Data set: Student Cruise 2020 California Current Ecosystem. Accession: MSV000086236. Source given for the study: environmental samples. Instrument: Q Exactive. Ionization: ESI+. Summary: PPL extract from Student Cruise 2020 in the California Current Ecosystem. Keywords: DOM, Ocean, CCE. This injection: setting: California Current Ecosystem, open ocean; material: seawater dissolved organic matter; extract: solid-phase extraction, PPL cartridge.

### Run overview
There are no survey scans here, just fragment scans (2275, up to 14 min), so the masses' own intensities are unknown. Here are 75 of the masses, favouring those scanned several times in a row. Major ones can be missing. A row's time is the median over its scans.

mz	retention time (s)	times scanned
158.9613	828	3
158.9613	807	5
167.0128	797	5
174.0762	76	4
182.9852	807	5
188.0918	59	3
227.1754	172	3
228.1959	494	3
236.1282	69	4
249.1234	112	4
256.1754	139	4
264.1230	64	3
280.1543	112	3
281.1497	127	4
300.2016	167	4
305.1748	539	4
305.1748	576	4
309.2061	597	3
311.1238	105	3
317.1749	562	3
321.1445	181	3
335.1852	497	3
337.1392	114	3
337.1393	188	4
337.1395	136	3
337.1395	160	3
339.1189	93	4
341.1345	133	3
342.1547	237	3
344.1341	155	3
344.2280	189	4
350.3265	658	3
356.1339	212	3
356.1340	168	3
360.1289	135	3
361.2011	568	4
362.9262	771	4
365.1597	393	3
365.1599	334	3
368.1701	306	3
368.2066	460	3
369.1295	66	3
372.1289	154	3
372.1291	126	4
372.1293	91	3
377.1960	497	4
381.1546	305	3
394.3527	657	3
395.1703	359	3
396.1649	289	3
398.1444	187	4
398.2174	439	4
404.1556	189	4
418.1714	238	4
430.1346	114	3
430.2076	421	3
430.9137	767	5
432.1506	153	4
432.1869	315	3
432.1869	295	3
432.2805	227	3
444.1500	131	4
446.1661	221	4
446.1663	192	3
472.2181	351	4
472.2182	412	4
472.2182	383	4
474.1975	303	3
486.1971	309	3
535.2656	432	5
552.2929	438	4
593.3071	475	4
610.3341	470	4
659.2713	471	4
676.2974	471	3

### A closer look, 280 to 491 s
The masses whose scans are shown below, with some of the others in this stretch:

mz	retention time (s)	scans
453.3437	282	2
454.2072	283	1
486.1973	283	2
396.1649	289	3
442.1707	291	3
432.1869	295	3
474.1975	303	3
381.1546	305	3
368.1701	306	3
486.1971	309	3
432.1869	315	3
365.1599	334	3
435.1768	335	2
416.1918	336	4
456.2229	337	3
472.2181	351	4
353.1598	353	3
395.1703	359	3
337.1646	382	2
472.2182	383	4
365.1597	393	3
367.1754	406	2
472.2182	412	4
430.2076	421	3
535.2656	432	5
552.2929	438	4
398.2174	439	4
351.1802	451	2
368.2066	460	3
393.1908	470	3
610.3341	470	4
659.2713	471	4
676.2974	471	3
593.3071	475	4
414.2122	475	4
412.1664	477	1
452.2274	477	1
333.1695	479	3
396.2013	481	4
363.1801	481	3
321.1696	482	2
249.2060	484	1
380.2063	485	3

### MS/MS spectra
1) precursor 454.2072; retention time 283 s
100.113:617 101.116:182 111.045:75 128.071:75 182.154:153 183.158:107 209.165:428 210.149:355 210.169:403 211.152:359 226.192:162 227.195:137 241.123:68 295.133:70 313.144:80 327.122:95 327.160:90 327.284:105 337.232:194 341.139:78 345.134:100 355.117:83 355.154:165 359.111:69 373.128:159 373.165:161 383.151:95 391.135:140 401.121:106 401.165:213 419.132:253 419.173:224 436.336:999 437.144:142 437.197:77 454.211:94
Ion formula C22H32NO9+; adduct and structure open. A better scan would help confirm this.

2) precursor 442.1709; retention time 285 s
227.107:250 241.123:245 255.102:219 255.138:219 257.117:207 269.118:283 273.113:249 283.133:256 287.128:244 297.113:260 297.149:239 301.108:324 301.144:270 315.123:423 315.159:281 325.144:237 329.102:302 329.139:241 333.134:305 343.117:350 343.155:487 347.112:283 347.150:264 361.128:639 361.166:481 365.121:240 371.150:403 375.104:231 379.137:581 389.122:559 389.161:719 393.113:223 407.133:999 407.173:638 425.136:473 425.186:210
Likely formula C20H24O10 ([M+NH4]+, ion C20H28NO10+).

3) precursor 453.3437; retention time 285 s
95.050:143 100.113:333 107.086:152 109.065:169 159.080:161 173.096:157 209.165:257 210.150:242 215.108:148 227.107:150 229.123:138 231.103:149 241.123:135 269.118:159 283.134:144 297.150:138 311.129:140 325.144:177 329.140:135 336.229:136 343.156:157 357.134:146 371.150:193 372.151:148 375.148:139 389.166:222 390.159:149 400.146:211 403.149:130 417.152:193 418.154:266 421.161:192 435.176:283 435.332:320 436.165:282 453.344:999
Ion formula C24H45N4O4+; adduct and structure open. A better scan would help confirm this.

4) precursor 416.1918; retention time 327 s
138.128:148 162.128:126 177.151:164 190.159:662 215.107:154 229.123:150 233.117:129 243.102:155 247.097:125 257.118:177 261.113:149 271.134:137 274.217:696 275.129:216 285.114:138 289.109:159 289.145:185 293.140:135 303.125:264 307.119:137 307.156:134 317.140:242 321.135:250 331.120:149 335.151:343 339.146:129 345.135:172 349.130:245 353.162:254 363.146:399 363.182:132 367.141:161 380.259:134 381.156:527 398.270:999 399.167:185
Ion formula C19H30NO9+; adduct and structure open. Confidence 0.99.
Peak assignments:
162.128: C11H16N+
177.151: C12H19N+•
190.159: C13H20N+
215.107: C14H15O2+
233.117: C14H17O3+
257.118: C16H17O3+
271.134: C17H19O3+
275.129: C16H19O4+
285.114: C17H17O4+
289.109: C16H17O5+
289.145: C17H21O4+
293.140: C16H21O5+
303.125: C17H19O5+
307.119: C16H19O6+
307.156: C17H23O5+
317.140: C18H21O5+
321.135: C17H21O6+
331.120: C18H19O6+
335.151: C18H23O6+
339.146: C17H23O7+
345.135: C19H21O6+
349.130: C18H21O7+
353.162: C18H25O7+
363.146: C19H23O7+
367.141: C18H23O8+
381.156: C19H25O8+
399.167: C19H27O9+

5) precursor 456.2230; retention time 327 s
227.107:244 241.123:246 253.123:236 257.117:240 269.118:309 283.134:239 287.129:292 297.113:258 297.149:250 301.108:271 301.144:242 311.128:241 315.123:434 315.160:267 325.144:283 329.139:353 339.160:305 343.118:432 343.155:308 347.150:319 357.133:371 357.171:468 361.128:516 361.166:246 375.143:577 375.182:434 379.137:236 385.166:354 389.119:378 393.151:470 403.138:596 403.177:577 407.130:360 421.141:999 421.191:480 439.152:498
Likely formula C22H30O9 ([M+NH4]+, ion C22H34NO9+).

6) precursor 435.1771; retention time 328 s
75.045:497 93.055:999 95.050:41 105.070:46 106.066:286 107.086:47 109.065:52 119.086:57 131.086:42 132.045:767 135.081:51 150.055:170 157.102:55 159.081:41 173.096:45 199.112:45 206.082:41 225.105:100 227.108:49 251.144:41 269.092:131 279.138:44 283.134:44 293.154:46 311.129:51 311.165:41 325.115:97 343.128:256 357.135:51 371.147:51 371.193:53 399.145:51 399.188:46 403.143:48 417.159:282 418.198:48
Likely formula C21H26N2O8 ([M+H]+, ion C21H27N2O8+). Confidence 0.78. Likely class: Benzene and substituted derivatives. A better scan would help confirm this.
Candidates for C21H26N2O8 [M+H]+, with the chance of each:
O=C(Nc1ccc(Cc2ccc(NC(=O)OCC(O)CO)cc2)cc1)OCC(O)CO (in silico) 0.15
none of these 0.85
Peak assignments:
75.045: C3H7O2+
93.055: C3H9O3+
95.050: C6H7O+
105.070: C8H9+
106.066: C7H8N+
107.086: C8H11+
109.065: C7H9O+
119.086: C9H11+
131.086: C10H11+
132.045: C8H6NO+
135.081: C9H11O+
150.055: C8H8NO2+
157.102: C12H13+
159.081: C11H11O+
173.096: C12H13O+
199.112: C14H15O+
206.082: C11H12NO3+
227.108: C15H15O2+
251.144: C18H19O+
269.092: C15H13N2O3+
279.138: C19H19O2+
283.134: C18H19O3+
293.154: C20H21O2+
311.129: C19H19O4+
311.165: C20H23O3+
343.128: C15H21NO8+•
357.135: C20H21O6+
371.147: C16H23N2O8+

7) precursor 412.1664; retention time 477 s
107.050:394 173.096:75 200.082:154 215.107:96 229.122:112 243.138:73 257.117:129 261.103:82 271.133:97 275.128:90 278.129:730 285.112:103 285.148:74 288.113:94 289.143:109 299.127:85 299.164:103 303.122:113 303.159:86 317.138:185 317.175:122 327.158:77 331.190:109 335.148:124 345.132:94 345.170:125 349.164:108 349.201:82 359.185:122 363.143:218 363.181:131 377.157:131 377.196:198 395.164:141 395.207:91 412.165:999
Ion formula C25H22N3O3+; adduct and structure open. A better scan would help confirm this.

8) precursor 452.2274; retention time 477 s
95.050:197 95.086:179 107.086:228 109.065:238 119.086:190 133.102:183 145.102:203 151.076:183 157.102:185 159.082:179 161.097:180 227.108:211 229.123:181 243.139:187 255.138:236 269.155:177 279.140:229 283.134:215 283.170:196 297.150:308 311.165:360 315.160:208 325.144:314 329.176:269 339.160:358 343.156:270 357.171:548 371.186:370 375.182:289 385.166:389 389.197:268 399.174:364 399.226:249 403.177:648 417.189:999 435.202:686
Ion formula C23H34NO8+; adduct and structure open. Confidence 1.00.
Peak assignments:
95.050: C6H7O+
95.086: C7H11+
107.086: C8H11+
109.065: C7H9O+
119.086: C9H11+
133.102: C10H13+
145.102: C11H13+
151.076: C9H11O2+
157.102: C12H13+
159.082: C11H11O+
161.097: C11H13O+
227.108: C15H15O2+
229.123: C15H17O2+
243.139: C16H19O2+
255.138: C17H19O2+
269.155: C18H21O2+
283.170: C19H23O2+
311.165: C20H23O3+
315.160: C19H23O4+
325.144: C20H21O4+
329.176: C20H25O4+
339.160: C21H23O4+
343.156: C20H23O5+
357.171: C21H25O5+
371.186: C22H27O5+
375.182: C21H27O6+
385.166: C22H25O6+
389.197: C22H29O6+
399.226: C20H33NO7+•
403.177: C22H27O7+
435.202: C23H31O8+

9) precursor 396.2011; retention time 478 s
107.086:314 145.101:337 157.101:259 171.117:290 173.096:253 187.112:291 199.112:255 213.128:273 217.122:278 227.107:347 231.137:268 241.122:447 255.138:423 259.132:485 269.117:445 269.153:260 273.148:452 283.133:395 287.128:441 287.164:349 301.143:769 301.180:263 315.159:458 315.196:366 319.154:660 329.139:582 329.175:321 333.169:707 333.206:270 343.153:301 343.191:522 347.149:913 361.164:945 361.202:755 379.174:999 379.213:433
Likely formula C20H26O7 ([M+NH4]+, ion C20H30NO7+).

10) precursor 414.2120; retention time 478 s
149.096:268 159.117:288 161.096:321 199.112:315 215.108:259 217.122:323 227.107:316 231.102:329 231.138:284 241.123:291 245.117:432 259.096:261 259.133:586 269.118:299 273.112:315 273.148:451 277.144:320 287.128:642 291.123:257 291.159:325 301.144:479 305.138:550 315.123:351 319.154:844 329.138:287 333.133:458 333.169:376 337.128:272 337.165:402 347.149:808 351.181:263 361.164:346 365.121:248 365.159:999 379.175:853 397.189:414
Likely formula C20H28O8 ([M+NH4]+, ion C20H32NO8+). Confidence 0.97.
Peak assignments:
149.096: C10H13O+
159.117: C12H15+
161.096: C11H13O+
199.112: C14H15O+
215.108: C14H15O2+
217.122: C14H17O2+
227.107: C15H15O2+
269.118: C17H17O3+
277.144: C16H21O4+
291.159: C17H23O4+
301.144: C18H21O4+
305.138: C17H21O5+
315.123: C18H19O5+
319.154: C18H23O5+
337.165: C18H25O6+
347.149: C19H23O6+
351.181: C19H27O6+
379.175: C20H27O7+
397.189: C20H29O8+

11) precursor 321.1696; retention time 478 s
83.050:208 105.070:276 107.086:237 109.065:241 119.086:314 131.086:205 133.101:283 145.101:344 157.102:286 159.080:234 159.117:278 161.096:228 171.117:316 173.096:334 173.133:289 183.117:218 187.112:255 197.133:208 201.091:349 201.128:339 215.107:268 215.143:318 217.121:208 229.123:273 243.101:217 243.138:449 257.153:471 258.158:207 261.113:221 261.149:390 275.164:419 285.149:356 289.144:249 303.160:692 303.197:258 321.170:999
Likely formula C18H24O5 ([M+H]+, ion C18H25O5+). Confidence 0.86.
Peak assignments:
83.050: C5H7O+
105.070: C8H9+
107.086: C8H11+
109.065: C7H9O+
119.086: C9H11+
131.086: C10H11+
133.101: C10H13+
145.101: C11H13+
157.102: C12H13+
159.080: C11H11O+
159.117: C12H15+
161.096: C11H13O+
171.117: C13H15+
173.096: C12H13O+
173.133: C13H17+
183.117: C14H15+
187.112: C13H15O+
197.133: C15H17+
201.091: C13H13O2+
201.128: C14H17O+
215.107: C14H15O2+
215.143: C15H19O+
229.123: C15H17O2+
261.113: C15H17O4+
261.149: C16H21O3+
275.164: C17H23O3+
285.149: C18H21O3+
289.144: C17H21O4+
303.160: C18H23O4+
321.170: precursor

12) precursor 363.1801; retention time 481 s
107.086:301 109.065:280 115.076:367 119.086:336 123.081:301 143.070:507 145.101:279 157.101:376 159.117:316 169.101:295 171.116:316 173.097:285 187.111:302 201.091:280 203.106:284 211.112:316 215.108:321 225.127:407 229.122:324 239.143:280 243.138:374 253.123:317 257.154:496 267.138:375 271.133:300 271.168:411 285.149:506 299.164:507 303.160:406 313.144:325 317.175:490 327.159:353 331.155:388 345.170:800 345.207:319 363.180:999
Likely formula C20H26O6 ([M+H]+, ion C20H27O6+). Confidence 0.85.
Peak assignments:
107.086: C8H11+
109.065: C7H9O+
115.076: C6H11O2+
119.086: C9H11+
123.081: C8H11O+
143.070: C7H11O3+
145.101: C11H13+
157.101: C12H13+
159.117: C12H15+
169.101: C13H13+
173.097: C12H13O+
201.091: C13H13O2+
211.112: C15H15O+
215.108: C14H15O2+
225.127: C16H17O+
229.122: C15H17O2+
239.143: C17H19O+
243.138: C16H19O2+
253.123: C17H17O2+
257.154: C17H21O2+
267.138: C18H19O2+
271.133: C17H19O3+
285.149: C18H21O3+
299.164: C19H23O3+
303.160: C18H23O4+
313.144: C19H21O4+
317.175: C19H25O4+
327.159: C20H23O4+
331.155: C19H23O5+
345.170: C20H25O5+
363.180: precursor

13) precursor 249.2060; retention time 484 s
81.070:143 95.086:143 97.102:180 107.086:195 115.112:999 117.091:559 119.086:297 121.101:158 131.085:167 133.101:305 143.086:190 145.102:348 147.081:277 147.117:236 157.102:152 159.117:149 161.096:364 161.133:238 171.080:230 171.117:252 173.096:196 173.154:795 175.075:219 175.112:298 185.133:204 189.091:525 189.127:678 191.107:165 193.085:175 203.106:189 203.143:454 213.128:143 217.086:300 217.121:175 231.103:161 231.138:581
Likely formula C13H28O4 ([M+H]+, ion C13H29O4+). Some main peaks are unassigned, so the spectrum may be mixed.

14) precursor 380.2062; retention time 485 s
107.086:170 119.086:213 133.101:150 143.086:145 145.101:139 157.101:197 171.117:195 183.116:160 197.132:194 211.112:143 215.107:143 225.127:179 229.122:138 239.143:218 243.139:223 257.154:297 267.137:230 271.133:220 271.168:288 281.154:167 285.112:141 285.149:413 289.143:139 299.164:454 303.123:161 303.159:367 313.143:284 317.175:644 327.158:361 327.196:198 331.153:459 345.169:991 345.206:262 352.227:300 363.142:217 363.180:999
Likely formula C20H26O6 ([M+NH4]+, ion C20H30NO6+).

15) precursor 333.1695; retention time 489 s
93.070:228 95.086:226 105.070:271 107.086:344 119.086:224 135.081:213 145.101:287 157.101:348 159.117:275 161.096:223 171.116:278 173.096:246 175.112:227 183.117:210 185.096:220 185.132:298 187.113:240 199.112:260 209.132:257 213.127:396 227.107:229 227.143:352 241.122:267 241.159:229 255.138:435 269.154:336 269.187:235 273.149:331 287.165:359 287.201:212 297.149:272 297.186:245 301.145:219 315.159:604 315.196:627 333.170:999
Ion formula C19H25O5+; adduct and structure open. Confidence 1.00.
Peak assignments:
93.070: C7H9+
95.086: C7H11+
105.070: C8H9+
107.086: C8H11+
119.086: C9H11+
135.081: C9H11O+
145.101: C11H13+
157.101: C12H13+
159.117: C12H15+
161.096: C11H13O+
173.096: C12H13O+
175.112: C12H15O+
183.117: C14H15+
185.096: C13H13O+
185.132: C14H17+
187.113: C13H15O+
199.112: C14H15O+
213.127: C15H17O+
227.107: C15H15O2+
227.143: C16H19O+
241.159: C17H21O+
269.154: C18H21O2+
273.149: C17H21O3+
287.165: C18H23O3+
297.149: C19H21O3+
301.145: C18H21O4+
315.159: C19H23O4+
333.170: precursor

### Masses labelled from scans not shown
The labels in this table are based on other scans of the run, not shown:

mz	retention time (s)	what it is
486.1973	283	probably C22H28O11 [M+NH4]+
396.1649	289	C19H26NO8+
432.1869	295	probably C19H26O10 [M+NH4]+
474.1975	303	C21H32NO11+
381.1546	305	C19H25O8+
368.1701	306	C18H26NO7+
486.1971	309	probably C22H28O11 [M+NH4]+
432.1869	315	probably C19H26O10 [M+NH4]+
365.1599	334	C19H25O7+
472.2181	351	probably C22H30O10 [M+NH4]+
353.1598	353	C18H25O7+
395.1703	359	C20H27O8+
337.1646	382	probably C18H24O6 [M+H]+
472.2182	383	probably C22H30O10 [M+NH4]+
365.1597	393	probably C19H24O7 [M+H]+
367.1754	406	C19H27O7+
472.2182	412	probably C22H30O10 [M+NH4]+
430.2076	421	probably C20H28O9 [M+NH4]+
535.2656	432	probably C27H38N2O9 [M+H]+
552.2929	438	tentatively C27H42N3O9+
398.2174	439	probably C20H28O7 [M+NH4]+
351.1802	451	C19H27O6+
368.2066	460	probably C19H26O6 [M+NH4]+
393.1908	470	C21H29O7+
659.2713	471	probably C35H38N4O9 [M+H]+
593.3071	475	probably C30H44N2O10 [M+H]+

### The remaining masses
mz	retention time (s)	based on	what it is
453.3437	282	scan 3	probably C24H45N4O4+
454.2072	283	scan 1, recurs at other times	probably C22H32NO9+ (perhaps background, or a peak's tail)
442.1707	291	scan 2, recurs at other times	probably C20H24O10 [M+NH4]+ (perhaps background, or a peak's tail)
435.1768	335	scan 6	probably C21H26N2O8 [M+H]+
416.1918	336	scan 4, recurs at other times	C19H30NO9+ (perhaps background, or a peak's tail)
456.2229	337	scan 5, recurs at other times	probably C22H30O9 [M+NH4]+ (perhaps background, or a peak's tail)
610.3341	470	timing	probably [M+NH4]+ of the molecule that gives 593.3071 (C30H44N2O10)
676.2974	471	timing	probably [M+NH4]+ of the molecule that gives 659.2713 (C35H38N4O9)
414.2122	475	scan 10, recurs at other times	probably C20H28O8 [M+NH4]+ (perhaps background, or a peak's tail)
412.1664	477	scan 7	probably C25H22N3O3+
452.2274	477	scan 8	C23H34NO8+
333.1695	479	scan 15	C19H25O5+
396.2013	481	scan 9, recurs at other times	probably C20H26O7 [M+NH4]+ (perhaps background, or a peak's tail)
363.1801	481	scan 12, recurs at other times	probably C20H26O6 [M+H]+ (perhaps background, or a peak's tail)
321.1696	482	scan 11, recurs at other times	probably C18H24O5 [M+H]+ (perhaps background, or a peak's tail)
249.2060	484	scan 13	probably C13H28O4 [M+H]+ (the spectrum may be mixed)
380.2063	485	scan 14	probably C20H26O6 [M+NH4]+

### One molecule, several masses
- At 471 s, 2 masses probably come from one molecule, C35H38N4O9: 659.2713 [M+H]+ and 676.2974 [M+NH4]+.
- At 475 s, 2 masses probably come from one molecule, C30H44N2O10: 593.3071 [M+H]+ and 610.3341 [M+NH4]+.